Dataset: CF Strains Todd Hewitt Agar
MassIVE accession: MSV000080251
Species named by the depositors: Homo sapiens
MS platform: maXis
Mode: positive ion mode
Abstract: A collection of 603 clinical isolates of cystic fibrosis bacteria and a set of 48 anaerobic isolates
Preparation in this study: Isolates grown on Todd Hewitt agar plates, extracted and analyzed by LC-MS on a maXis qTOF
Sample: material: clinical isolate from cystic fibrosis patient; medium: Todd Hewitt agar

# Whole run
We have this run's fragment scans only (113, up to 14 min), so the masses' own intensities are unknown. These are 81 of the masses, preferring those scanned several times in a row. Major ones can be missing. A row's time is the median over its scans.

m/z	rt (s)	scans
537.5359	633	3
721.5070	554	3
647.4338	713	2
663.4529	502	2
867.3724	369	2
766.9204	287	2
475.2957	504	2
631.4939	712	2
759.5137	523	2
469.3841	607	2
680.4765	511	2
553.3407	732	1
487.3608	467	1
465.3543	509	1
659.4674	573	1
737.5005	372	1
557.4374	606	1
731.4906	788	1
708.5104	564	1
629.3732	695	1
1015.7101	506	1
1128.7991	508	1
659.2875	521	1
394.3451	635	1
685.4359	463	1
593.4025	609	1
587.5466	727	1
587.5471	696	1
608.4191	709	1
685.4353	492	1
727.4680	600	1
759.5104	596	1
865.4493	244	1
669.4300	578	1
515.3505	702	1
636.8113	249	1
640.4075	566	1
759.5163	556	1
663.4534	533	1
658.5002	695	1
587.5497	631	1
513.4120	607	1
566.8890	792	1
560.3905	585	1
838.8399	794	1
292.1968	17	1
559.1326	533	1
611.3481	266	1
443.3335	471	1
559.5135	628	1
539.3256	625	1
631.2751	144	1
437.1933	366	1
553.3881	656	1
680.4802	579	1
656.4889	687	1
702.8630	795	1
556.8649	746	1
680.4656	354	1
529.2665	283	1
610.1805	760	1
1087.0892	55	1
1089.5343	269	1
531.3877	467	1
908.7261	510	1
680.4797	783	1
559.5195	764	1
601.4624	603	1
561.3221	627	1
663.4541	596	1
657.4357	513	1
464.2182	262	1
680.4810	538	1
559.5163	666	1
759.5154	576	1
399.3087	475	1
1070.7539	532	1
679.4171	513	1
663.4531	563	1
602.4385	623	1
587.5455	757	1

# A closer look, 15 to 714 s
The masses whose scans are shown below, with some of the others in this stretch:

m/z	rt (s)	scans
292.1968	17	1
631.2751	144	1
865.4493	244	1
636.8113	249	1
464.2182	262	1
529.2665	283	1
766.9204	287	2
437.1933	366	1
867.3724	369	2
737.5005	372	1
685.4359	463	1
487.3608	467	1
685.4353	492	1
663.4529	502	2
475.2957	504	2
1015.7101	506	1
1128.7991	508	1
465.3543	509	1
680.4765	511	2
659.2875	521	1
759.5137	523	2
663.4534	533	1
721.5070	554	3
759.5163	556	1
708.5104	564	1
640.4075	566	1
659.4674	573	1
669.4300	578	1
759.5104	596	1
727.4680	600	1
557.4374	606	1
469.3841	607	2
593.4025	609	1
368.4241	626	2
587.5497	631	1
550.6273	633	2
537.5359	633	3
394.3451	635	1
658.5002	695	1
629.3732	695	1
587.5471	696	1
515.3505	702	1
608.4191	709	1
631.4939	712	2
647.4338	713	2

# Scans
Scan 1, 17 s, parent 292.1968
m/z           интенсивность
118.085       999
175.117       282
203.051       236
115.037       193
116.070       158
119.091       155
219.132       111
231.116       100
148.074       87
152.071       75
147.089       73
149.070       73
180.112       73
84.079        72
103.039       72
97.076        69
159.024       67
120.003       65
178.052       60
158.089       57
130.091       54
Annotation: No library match. No confident formula. Small ions: 118.085 C5H12NO2+, 116.070 C5H10NO2+, 103.039 C4H7O3+, 97.076 C5H9N2+, 84.079 C5H10N+.

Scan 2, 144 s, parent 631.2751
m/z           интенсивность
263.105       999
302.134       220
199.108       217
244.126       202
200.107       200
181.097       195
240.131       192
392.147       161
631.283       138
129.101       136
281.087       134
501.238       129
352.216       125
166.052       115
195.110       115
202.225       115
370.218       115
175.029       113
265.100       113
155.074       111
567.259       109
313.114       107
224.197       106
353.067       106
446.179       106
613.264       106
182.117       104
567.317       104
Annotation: C26H43N6O10S+; most likely C26H42N6O10S as [M+H]+. No structure assigned. Class: Polypeptides. A better scan would help confirm this.
Assigned peaks:
- 129.101 C6H13N2O+
- 166.052 C5H12NO3S+
- 181.097 C9H13N2O2+
- 182.117 C10H16NO2+
- 199.108 C9H15N2O3+
- 200.107 C13H14NO+
- 244.126 C5H18N5O6+
- 302.134 C12H20N3O6+
- 501.238 C22H37N4O7S+
- 567.259 C25H39N6O7S+ (loss of CH2O2 + H2O)
- 613.264 C26H41N6O9S+ (loss of H2O)
Ranked candidates for C26H42N6O10S [M+H]+:
- CS(=O)CCC(NC(=O)C1CCCN1C(=O)C(CCC(=O)O)NC(=O)C(CCCCN)NC(=O)C1CCC(=O)N1)C(=O)O (in silico) 0.19
- none of these 0.81

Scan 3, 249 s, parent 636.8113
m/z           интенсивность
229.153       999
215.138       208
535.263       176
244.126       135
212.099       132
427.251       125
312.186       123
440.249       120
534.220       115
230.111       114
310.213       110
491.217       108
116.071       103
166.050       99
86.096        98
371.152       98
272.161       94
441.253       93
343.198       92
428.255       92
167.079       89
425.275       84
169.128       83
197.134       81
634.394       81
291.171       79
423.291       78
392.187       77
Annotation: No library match. No confident formula. Small ions: 116.071 C5H10NO2+, 86.096 C5H12N+.

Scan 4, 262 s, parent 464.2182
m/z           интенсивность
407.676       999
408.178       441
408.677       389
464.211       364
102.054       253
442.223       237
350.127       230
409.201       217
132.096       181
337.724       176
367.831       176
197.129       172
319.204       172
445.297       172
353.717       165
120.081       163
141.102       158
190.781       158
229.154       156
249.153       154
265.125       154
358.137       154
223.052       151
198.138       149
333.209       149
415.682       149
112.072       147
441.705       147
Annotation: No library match. No confident formula. Small ions: 120.081 C8H10N+, 102.054 C4H8NO2+.

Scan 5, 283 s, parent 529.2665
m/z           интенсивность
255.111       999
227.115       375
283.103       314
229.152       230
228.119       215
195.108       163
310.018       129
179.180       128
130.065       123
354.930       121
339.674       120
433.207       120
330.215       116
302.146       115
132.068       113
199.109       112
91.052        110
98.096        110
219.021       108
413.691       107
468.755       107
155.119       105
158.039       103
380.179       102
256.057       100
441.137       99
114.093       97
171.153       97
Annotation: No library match. No confident formula. Small ions: 155.119 C8H15N2O+, 130.065 C9H8N+, 98.096 C6H12N+.

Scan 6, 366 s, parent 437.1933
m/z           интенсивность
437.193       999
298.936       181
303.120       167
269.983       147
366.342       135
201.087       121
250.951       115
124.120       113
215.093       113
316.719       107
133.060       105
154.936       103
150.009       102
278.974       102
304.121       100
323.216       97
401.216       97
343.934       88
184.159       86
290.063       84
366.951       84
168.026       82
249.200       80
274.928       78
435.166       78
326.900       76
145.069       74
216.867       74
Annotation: The ion is C24H30NaO6+. Another ion of the same compound would help confirm this.

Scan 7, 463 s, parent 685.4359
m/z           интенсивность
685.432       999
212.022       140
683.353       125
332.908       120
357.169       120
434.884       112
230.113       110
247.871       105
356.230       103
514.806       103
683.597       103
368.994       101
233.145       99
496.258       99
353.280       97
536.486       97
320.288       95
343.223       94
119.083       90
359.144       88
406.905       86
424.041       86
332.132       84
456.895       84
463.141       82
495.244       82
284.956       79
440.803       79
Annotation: Ion formula probably C42H63NaO4P+. Another ion of the same compound would help confirm this.

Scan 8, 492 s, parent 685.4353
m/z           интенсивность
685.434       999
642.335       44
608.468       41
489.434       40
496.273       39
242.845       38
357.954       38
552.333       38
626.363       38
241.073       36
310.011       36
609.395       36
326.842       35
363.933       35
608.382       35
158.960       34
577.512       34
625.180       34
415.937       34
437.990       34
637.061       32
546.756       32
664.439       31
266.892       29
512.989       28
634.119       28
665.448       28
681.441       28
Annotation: The ion is C42H63NaO4P+. Another ion of the same compound would help confirm this.

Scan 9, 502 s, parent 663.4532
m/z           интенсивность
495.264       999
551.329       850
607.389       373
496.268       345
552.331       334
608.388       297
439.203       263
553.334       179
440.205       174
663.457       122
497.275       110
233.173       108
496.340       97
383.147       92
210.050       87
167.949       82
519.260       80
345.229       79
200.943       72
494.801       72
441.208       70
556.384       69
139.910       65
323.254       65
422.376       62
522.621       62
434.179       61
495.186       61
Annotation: Tentatively Tris(2,4-di-tert-butylphenyl)phosphate, CC(C)(C)c1ccc(OP(=O)(Oc2ccc(C(C)(C)C)cc2C(C)(C)C)Oc2ccc(C(C)(C)C)cc2C(C)(C)C)c(C(C)(C)C)c1 (C42H63O4P, [M+H]+). Class: Organic phosphoric acids and derivatives.
Assigned peaks:
- 439.203 C26H32O4P+
- 495.264 C30H40O4P+
- 551.329 C34H48O4P+
- 607.389 C38H56O4P+ (loss of C4H8)
- 663.457 C42H64O4P+ precursor
Ranked candidates for C42H63O4P [M+H]+:
- Tris(2,4-di-tert-butylphenyl)phosphate, CC(C)(C)c1ccc(OP(=O)(Oc2ccc(C(C)(C)C)cc2C(C)(C)C)Oc2ccc(C(C)(C)C)cc2C(C)(C)C)c(C(C)(C)C)c1 0.56
- none of these 0.44

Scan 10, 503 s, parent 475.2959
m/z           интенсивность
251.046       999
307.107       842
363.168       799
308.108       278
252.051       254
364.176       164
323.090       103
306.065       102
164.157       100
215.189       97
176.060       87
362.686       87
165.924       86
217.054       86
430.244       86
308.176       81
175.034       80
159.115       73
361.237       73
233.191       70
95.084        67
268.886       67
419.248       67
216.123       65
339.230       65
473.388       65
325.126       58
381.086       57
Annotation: Tentatively bis(2,4-ditert-butylphenyl) hydrogen phosphate, CC(C)(C)c1ccc(OP(=O)(O)Oc2ccc(C(C)(C)C)cc2C(C)(C)C)c(C(C)(C)C)c1 (C28H43O4P, [M+H]+).
Assigned peaks:
- 95.084 C7H11+
- 159.115 C12H15+
- 233.191 C16H25O+
- 251.046 C12H12O4P+
- 307.107 C16H20O4P+
- 363.168 C20H28O4P+
Ranked candidates for C28H43O4P [M+H]+:
- bis(2,4-ditert-butylphenyl) hydrogen phosphate, CC(C)(C)c1ccc(OP(=O)(O)Oc2ccc(C(C)(C)C)cc2C(C)(C)C)c(C(C)(C)C)c1 0.66
- none of these 0.34

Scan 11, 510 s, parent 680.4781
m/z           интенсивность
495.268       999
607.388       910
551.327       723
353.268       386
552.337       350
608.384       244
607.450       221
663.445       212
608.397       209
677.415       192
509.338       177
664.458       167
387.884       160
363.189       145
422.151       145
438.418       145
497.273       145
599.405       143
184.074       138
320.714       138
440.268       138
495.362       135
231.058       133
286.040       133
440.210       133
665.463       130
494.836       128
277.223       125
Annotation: Ion formula probably C42H67NO4P+.
Assigned peaks:
- 495.268 C30H40O4P+
- 551.327 C34H48O4P+
- 607.388 C38H56O4P+ (loss of C4H11N)
- 608.384 C37H55NO4P+ (loss of C5H12)

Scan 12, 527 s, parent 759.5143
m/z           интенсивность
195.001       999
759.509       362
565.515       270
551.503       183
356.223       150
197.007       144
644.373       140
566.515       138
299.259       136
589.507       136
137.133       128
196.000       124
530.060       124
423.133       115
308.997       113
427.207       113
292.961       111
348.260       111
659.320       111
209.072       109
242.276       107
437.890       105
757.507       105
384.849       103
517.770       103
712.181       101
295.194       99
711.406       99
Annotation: Ion formula probably C39H77NaO10P+.
Assigned peaks:
- 137.133 C10H17+
- 195.001 C3H9NaO6P+
- 299.259 C18H35O3+

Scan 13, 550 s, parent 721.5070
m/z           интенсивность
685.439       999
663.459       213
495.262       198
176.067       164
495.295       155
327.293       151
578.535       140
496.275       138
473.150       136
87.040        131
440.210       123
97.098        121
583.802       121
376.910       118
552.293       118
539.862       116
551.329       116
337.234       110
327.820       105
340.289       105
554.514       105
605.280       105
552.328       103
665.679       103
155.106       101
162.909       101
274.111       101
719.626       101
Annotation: Ion formula probably C44H70N2O4P+. Another ion of the same compound would help confirm this. Some main peaks are unassigned, so the spectrum may be mixed.

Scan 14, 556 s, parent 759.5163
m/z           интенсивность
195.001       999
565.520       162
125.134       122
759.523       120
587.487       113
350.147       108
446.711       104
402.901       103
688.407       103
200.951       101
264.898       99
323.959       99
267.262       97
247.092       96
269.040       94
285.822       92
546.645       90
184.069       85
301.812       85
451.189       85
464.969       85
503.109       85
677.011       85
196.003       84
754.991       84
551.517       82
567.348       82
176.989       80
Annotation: Ion formula probably C39H77NaO10P+.
Assigned peaks:
- 195.001 C3H9NaO6P+
- 565.520 C36H69O4+

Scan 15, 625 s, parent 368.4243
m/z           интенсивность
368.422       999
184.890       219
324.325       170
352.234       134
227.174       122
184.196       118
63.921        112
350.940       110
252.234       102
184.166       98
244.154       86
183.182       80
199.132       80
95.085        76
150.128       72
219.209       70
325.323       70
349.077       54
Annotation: The ion is C25H54N+. A better scan would help confirm this.

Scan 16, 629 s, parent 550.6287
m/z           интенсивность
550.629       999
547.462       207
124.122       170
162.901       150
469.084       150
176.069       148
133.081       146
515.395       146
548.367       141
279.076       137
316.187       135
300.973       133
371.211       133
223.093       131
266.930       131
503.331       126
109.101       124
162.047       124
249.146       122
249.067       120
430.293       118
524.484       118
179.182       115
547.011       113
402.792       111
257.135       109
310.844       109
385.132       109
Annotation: Ion formula probably C38H80N+. Some main peaks are unassigned, so the spectrum may be mixed.

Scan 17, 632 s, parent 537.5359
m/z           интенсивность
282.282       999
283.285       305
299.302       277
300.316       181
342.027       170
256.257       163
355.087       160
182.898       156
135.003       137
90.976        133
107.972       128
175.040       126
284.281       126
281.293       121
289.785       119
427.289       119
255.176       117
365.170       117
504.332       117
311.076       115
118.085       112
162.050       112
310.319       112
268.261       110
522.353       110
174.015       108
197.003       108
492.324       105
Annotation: Ion formula probably C34H69N2O2+.

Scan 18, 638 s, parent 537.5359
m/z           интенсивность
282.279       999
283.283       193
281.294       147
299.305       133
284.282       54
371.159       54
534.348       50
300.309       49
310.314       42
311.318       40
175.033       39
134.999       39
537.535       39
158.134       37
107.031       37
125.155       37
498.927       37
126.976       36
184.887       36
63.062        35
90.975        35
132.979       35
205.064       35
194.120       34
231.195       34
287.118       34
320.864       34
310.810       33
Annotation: Ion formula probably C34H69N2O2+.
Assigned peaks:
- 281.294 C18H37N2+
- 282.279 C18H36NO+
- 299.305 C18H39N2O+
- 537.535 C34H69N2O2+ precursor
Ranked candidates for C34H68N2O2 [M+H]+:
- N-[2-(hexadecanoylamino)ethyl]hexadecanamide, CCCCCCCCCCCCCCCC(=O)NCCNC(=O)CCCCCCCCCCCCCCC 0.31
- 2-hexyl-N-[2-(2-hexyldecanoylamino)ethyl]decanamide, CCCCCCCCC(CCCCCC)C(=O)NCCNC(=O)C(CCCCCC)CCCCCCCC 0.04
- none of these 0.65

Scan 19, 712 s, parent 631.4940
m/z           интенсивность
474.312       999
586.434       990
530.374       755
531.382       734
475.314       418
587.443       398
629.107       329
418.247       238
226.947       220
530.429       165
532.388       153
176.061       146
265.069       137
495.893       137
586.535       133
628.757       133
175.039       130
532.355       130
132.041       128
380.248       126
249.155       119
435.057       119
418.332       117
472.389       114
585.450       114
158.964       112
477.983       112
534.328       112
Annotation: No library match. No confident formula. Losses from the precursor: C2H7N to 586.434, C2H6O to 585.450.

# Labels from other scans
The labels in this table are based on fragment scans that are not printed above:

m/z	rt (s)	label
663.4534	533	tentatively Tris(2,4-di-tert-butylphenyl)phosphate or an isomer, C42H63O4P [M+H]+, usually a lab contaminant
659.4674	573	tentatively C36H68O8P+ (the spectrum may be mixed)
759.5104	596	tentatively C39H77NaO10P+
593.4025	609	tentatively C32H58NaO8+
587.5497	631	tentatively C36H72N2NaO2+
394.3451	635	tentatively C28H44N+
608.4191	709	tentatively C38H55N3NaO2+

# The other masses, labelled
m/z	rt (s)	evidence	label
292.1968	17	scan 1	unknown
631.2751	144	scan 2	probably C26H42N6O10S [M+H]+
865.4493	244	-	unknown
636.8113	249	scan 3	unknown
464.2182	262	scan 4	unknown
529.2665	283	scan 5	unknown
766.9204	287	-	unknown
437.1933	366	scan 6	probably C24H30NaO6+
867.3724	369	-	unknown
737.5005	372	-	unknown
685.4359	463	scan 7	tentatively C42H63NaO4P+
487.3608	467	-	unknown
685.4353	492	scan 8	probably C42H63NaO4P+
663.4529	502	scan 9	tentatively Tris(2,4-di-tert-butylphenyl)phosphate, C42H63O4P [M+H]+, usually a lab contaminant
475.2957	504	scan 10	tentatively bis(2,4-ditert-butylphenyl) hydrogen phosphate, C28H43O4P [M+H]+, usually a lab contaminant
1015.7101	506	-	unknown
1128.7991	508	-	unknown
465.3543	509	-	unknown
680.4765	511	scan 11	tentatively C42H67NO4P+
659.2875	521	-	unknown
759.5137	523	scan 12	tentatively C39H77NaO10P+
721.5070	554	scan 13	tentatively C44H70N2O4P+ (the spectrum may be mixed)
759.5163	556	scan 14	tentatively C39H77NaO10P+
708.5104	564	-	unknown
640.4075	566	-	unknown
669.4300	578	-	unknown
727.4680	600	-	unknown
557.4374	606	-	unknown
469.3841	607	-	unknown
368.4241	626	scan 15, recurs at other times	probably C25H54N+ (perhaps background, or a peak's tail)
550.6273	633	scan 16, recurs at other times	tentatively C38H80N+ (the spectrum may be mixed) (perhaps background, or a peak's tail)
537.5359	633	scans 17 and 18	tentatively C34H69N2O2+
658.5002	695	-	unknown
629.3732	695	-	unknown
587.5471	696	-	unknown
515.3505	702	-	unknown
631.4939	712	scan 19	unknown
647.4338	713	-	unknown